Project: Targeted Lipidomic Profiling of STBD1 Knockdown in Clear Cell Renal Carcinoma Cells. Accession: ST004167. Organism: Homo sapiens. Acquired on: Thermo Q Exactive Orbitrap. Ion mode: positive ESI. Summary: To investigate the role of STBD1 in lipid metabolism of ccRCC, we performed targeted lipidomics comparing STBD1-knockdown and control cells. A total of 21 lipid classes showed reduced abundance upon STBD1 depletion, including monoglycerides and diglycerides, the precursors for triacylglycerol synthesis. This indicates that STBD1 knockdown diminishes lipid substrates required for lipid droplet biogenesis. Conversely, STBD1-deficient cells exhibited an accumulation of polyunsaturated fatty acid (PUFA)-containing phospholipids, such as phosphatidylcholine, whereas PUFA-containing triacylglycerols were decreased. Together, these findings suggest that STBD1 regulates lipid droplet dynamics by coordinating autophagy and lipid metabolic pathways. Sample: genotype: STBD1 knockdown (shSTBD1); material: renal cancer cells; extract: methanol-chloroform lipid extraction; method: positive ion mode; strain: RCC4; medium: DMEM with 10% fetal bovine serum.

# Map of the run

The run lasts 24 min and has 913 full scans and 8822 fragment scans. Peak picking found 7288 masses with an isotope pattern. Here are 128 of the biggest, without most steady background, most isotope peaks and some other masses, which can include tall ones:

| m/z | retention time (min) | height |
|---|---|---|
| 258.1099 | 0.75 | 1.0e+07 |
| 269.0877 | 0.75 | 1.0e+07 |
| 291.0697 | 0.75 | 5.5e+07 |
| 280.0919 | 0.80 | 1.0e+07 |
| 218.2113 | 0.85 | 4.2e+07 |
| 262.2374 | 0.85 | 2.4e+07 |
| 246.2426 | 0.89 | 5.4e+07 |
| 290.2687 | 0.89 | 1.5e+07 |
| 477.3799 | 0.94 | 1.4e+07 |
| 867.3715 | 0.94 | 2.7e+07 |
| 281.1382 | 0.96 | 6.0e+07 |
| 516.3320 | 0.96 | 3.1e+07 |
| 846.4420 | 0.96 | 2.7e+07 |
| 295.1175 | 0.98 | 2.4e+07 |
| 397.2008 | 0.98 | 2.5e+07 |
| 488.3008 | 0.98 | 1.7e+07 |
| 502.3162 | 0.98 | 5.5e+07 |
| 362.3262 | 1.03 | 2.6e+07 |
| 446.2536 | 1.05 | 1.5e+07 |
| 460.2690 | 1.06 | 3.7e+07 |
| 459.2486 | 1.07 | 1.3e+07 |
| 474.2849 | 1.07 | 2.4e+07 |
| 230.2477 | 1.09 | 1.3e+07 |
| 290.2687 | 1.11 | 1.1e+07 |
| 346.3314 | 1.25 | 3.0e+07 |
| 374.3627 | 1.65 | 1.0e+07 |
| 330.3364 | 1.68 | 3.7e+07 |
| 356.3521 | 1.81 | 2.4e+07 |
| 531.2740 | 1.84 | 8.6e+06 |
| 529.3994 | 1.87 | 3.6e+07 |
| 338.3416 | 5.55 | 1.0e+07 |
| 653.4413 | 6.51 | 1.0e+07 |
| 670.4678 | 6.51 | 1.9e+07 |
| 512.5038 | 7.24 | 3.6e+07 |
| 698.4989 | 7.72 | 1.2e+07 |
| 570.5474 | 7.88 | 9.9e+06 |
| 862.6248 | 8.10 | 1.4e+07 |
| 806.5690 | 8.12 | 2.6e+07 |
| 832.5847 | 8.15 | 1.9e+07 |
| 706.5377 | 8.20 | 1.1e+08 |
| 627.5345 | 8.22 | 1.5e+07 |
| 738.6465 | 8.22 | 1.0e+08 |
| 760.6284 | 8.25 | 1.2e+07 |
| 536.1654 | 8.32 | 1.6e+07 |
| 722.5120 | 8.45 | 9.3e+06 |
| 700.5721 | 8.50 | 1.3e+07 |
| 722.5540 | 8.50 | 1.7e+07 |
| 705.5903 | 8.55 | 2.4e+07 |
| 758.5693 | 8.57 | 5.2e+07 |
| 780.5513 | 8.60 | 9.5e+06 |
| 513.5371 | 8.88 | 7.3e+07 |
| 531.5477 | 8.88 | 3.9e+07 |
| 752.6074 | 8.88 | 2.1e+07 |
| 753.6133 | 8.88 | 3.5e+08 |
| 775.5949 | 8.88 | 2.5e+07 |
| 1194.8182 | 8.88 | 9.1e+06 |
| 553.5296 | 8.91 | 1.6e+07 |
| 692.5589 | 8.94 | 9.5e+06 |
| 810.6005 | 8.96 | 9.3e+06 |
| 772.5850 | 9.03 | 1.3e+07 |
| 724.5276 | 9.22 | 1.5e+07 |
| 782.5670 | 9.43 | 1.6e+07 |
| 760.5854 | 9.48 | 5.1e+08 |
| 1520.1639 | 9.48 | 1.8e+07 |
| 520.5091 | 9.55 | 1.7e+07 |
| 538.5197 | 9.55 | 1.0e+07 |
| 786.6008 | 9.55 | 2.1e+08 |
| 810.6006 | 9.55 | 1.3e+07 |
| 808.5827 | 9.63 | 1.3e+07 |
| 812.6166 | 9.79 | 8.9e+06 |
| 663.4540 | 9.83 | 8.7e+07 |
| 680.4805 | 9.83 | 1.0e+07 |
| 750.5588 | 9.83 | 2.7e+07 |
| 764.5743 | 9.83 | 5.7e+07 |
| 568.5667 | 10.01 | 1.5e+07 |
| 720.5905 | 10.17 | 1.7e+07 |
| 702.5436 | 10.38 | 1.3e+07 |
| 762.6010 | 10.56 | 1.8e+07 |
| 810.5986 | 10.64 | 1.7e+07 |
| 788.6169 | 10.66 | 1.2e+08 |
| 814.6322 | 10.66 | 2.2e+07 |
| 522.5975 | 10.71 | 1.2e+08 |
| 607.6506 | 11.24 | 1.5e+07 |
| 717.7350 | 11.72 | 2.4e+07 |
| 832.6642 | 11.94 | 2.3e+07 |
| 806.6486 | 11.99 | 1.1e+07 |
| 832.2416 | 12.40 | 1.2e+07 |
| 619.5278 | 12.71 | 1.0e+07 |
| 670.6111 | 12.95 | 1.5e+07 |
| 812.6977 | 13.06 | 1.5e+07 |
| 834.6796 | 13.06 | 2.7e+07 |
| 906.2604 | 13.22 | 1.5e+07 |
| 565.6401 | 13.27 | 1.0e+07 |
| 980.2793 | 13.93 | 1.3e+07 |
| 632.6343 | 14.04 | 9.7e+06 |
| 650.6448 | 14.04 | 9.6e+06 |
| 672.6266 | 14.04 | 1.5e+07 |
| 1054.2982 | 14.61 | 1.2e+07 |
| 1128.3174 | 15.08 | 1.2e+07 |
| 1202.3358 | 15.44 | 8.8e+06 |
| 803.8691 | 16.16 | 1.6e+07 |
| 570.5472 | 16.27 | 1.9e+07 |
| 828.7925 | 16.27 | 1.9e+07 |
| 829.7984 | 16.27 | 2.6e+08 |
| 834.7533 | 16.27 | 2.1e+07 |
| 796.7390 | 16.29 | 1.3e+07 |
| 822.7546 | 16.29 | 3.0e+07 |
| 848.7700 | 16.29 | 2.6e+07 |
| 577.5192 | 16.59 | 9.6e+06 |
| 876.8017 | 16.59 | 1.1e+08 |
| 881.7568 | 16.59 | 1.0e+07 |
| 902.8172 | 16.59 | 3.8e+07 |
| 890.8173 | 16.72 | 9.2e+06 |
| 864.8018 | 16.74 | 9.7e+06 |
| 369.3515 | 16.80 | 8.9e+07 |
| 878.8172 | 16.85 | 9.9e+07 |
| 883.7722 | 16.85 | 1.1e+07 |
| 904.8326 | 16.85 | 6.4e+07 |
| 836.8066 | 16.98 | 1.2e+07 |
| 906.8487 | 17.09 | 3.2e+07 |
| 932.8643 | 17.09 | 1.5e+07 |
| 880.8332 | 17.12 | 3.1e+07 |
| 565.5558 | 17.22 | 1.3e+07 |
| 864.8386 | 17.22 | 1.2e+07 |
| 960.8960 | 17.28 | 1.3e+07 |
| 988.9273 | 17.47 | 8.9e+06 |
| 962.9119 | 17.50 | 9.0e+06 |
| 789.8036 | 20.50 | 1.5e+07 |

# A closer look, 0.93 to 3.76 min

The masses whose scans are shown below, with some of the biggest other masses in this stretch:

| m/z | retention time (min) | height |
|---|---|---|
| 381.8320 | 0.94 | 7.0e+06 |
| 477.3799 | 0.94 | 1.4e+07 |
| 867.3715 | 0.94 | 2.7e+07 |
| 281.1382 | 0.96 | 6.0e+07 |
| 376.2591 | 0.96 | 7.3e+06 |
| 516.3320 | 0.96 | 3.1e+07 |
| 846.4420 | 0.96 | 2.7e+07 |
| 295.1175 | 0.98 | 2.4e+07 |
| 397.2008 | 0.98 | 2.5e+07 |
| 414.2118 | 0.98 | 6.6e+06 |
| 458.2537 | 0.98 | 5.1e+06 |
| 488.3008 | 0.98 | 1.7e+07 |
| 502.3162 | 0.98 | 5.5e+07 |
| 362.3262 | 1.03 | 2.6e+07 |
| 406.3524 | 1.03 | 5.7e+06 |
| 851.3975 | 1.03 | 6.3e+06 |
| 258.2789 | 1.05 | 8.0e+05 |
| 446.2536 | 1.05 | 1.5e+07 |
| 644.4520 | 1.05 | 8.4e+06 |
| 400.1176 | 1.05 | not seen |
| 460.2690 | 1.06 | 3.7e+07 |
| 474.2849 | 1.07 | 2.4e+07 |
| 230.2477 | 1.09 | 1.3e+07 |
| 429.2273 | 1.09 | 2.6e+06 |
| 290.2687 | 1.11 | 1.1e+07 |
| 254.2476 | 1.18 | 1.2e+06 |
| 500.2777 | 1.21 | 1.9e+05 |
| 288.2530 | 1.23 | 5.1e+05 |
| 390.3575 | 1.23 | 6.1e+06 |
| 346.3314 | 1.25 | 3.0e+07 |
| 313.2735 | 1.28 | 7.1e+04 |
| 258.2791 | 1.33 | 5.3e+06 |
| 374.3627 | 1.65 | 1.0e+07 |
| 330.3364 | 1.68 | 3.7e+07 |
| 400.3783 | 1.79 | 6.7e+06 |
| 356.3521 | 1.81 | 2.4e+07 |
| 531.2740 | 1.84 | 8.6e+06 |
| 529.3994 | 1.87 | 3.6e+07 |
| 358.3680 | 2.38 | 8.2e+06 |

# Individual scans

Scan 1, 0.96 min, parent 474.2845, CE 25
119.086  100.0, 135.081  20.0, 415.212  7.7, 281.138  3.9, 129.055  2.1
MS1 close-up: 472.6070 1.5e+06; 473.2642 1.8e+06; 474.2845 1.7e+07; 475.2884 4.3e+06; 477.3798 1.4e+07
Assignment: Composition C27H40NO6+; not identified further.
Assigned peaks:
135.081: C9H11O+
119.086: C9H11+

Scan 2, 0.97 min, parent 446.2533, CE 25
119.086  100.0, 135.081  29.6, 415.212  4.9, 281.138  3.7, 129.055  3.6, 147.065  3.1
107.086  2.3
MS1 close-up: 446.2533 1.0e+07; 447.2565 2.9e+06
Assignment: C25H36NO6+; most likely C25H32O6 as [M+NH4]+. No structure assigned.
Chance of each structure for C25H32O6 [M+NH4]+:
Cc1ccc(C2OC(C(O)CO)C3OC(c4ccc(C)c(C)c4)OC(C)C3O2)cc1C, p=0.13
Cc1ccc(C2OC3COC(c4ccc(C(C)C)cc4)OC3C(C(O)CO)O2)cc1C, p=0.09
Cc1ccc(C2OCC3OC(c4ccc(C(C)C)cc4)OC(C(O)CO)C3O2)cc1C, p=0.05
other, p=0.73
Assigned peaks:
415.212: C24H31O6+ (loss of CH5N)
135.081: C9H11O+
119.086: C9H11+

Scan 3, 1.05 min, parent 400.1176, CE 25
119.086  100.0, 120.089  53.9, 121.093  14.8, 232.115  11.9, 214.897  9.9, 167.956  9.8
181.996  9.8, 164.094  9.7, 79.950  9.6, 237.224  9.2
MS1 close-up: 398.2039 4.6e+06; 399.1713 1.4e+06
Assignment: Small ions: 164.094 C7H10N5+, 119.086 C9H11+.

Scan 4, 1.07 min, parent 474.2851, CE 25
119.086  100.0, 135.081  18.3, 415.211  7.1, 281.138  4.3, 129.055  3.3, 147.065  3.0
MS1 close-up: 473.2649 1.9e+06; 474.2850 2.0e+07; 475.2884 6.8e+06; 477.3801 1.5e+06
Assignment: Composition C27H40NO6+; not identified further.
Assigned peaks:
135.081: C9H11O+
119.086: C9H11+

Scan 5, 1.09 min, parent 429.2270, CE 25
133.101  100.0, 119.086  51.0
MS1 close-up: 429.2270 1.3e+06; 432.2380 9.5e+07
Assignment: Appears at about the same time as scan 2, and together they fit one molecule, C25H32O6, as [M+NH4]+ there and [M+H]+ here. The ion is then C25H33O6+.
Assigned peaks:
133.101: C10H13+
119.086: C9H11+

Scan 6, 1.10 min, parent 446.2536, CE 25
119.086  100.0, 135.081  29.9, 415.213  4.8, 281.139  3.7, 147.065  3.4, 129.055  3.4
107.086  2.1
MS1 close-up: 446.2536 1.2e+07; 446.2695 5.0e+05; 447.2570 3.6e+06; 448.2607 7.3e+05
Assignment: Composition C25H36NO6+; not identified further.
Assigned peaks:
415.213: C24H31O6+ (loss of CH5N)
135.081: C9H11O+
119.086: C9H11+

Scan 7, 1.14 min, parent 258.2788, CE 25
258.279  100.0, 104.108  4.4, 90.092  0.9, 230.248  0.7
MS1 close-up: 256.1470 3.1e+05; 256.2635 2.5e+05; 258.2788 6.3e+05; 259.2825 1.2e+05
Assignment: Composition C16H36NO+; not identified further.
Assigned peaks:
258.279: C16H36NO+ precursor
230.248: C14H32NO+ (loss of C2H4)
104.108: C5H14NO+ (loss of C11H22)
90.092: C4H12NO+ (loss of C12H24)

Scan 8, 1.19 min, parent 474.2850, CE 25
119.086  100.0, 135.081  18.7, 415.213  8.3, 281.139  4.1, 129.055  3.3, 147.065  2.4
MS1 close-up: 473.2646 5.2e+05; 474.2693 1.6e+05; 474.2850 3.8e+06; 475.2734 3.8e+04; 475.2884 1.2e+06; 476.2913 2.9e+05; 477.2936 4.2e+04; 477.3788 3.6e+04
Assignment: Composition C27H40NO6+; not identified further.
Assigned peaks:
415.213: C24H31O6+ (loss of C3H9N)
281.139: C15H21O5+ (loss of C12H19NO)
135.081: C9H11O+
119.086: C9H11+

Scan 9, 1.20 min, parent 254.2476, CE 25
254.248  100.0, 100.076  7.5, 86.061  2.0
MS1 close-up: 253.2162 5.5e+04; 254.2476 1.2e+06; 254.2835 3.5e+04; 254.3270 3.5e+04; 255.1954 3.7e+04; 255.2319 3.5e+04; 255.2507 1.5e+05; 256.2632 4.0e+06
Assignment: Composition C16H32NO+; not identified further.
Assigned peaks:
254.248: C16H32NO+ precursor
100.076: C5H10NO+ (loss of C11H22)
86.061: C4H8NO+ (loss of C12H24)

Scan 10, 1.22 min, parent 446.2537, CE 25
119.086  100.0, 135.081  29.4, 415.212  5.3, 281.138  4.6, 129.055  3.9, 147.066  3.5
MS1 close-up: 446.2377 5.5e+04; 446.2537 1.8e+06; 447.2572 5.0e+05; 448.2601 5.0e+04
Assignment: Composition C25H36NO6+; not identified further.
Assigned peaks:
135.081: C9H11O+
119.086: C9H11+

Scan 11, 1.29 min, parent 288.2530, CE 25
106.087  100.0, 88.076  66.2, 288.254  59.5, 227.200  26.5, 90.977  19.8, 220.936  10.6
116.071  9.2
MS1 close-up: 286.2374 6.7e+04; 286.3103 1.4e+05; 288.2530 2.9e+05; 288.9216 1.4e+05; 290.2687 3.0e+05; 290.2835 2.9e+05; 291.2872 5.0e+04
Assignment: Lauryl diethanolamide, CCCCCCCCCCCC(=O)N(CCO)CCO or a close isomer (C16H33NO3, [M+H]+). Likely class: Fatty Acyls.
Chance of each structure for C16H33NO3 [M+H]+:
Lauryl diethanolamide, CCCCCCCCCCCC(=O)N(CCO)CCO, p=0.16
other, p=0.84
Assigned peaks:
288.254: C16H34NO3+ precursor
116.071: C5H10NO2+ (loss of C11H24O)
106.087: C4H12NO2+ (loss of C12H22O)
88.076: C4H10NO+

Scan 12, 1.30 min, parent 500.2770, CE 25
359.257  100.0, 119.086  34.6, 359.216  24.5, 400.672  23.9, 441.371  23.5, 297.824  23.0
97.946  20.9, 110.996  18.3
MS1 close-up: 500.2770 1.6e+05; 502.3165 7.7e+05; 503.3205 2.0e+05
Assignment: Ion formula probably C25H43NO7P+.

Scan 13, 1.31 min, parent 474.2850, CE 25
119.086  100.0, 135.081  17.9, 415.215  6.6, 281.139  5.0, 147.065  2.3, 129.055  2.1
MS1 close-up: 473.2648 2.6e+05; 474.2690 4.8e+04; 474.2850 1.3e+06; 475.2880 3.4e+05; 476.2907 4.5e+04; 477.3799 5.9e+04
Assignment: Composition C27H40NO6+; not identified further.
Assigned peaks:
415.215: C24H31O6+ (loss of C3H9N)
135.081: C9H11O+
119.086: C9H11+

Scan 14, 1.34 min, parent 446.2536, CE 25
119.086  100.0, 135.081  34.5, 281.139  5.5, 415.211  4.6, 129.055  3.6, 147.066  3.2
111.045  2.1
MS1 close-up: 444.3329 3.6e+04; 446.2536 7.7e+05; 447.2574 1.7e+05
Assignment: Composition C25H36NO6+; not identified further.
Assigned peaks:
281.139: C15H21O5+ (loss of C10H15NO)
135.081: C9H11O+
119.086: C9H11+

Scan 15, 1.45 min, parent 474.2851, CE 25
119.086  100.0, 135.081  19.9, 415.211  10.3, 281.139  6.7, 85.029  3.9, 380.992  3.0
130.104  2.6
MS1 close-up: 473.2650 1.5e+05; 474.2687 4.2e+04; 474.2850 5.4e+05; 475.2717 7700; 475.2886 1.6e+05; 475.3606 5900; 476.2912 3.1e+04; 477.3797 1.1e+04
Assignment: Composition C27H40NO6+; not identified further.
Assigned peaks:
281.139: C15H21O5+ (loss of C12H19NO)
135.081: C9H11O+
119.086: C9H11+

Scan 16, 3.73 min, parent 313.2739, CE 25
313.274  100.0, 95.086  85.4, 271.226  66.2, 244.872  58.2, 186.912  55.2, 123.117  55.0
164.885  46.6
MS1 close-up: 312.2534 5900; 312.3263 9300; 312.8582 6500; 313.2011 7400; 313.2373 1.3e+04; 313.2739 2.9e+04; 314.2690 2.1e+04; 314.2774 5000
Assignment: Ion formula probably C19H37O3+. This scan alone may not settle the call. The spectrum may be mixed.

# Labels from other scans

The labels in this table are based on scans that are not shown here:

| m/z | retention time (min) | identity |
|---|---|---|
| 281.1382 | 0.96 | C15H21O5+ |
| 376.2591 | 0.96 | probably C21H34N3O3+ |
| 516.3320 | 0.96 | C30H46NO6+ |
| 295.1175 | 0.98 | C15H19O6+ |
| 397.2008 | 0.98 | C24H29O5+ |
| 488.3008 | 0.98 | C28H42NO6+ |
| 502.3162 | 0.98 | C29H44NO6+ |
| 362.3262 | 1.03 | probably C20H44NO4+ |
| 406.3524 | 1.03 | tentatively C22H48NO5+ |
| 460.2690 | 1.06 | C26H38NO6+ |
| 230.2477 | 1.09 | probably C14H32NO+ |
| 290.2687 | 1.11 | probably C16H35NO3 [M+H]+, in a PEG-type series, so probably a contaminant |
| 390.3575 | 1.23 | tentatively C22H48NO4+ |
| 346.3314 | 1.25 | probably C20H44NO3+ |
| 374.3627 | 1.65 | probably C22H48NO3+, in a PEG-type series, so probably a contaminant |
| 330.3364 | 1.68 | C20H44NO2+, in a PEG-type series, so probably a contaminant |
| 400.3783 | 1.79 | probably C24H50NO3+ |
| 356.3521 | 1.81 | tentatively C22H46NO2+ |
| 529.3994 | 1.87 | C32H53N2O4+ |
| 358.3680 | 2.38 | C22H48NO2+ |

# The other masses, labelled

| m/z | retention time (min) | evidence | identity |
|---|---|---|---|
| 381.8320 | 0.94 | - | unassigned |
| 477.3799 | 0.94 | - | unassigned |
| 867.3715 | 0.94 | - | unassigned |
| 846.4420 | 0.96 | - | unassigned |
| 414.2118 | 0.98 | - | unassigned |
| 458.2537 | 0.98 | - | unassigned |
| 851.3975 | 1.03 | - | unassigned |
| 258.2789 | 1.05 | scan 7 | C16H36NO+ |
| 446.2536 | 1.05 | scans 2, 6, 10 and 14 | probably C25H32O6 [M+NH4]+ |
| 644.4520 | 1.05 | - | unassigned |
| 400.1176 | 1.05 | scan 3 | unassigned |
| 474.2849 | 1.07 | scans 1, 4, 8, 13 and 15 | C27H40NO6+ |
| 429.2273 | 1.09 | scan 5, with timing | probably [M+H]+ of the molecule that gives 446.2536 (C25H32O6) |
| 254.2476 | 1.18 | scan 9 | C16H32NO+ |
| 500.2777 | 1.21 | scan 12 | tentatively C25H43NO7P+ |
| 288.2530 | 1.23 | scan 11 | Lauryl diethanolamide or an isomer, C16H33NO3 [M+H]+, usually a lab contaminant |
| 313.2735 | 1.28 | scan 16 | tentatively C19H37O3+ (the spectrum may be mixed) |
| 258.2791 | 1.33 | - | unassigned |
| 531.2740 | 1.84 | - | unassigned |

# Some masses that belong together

- At 1.05 min, 2 masses probably come from one molecule, C25H32O6: 446.2536 [M+NH4]+ and 429.2273 [M+H]+.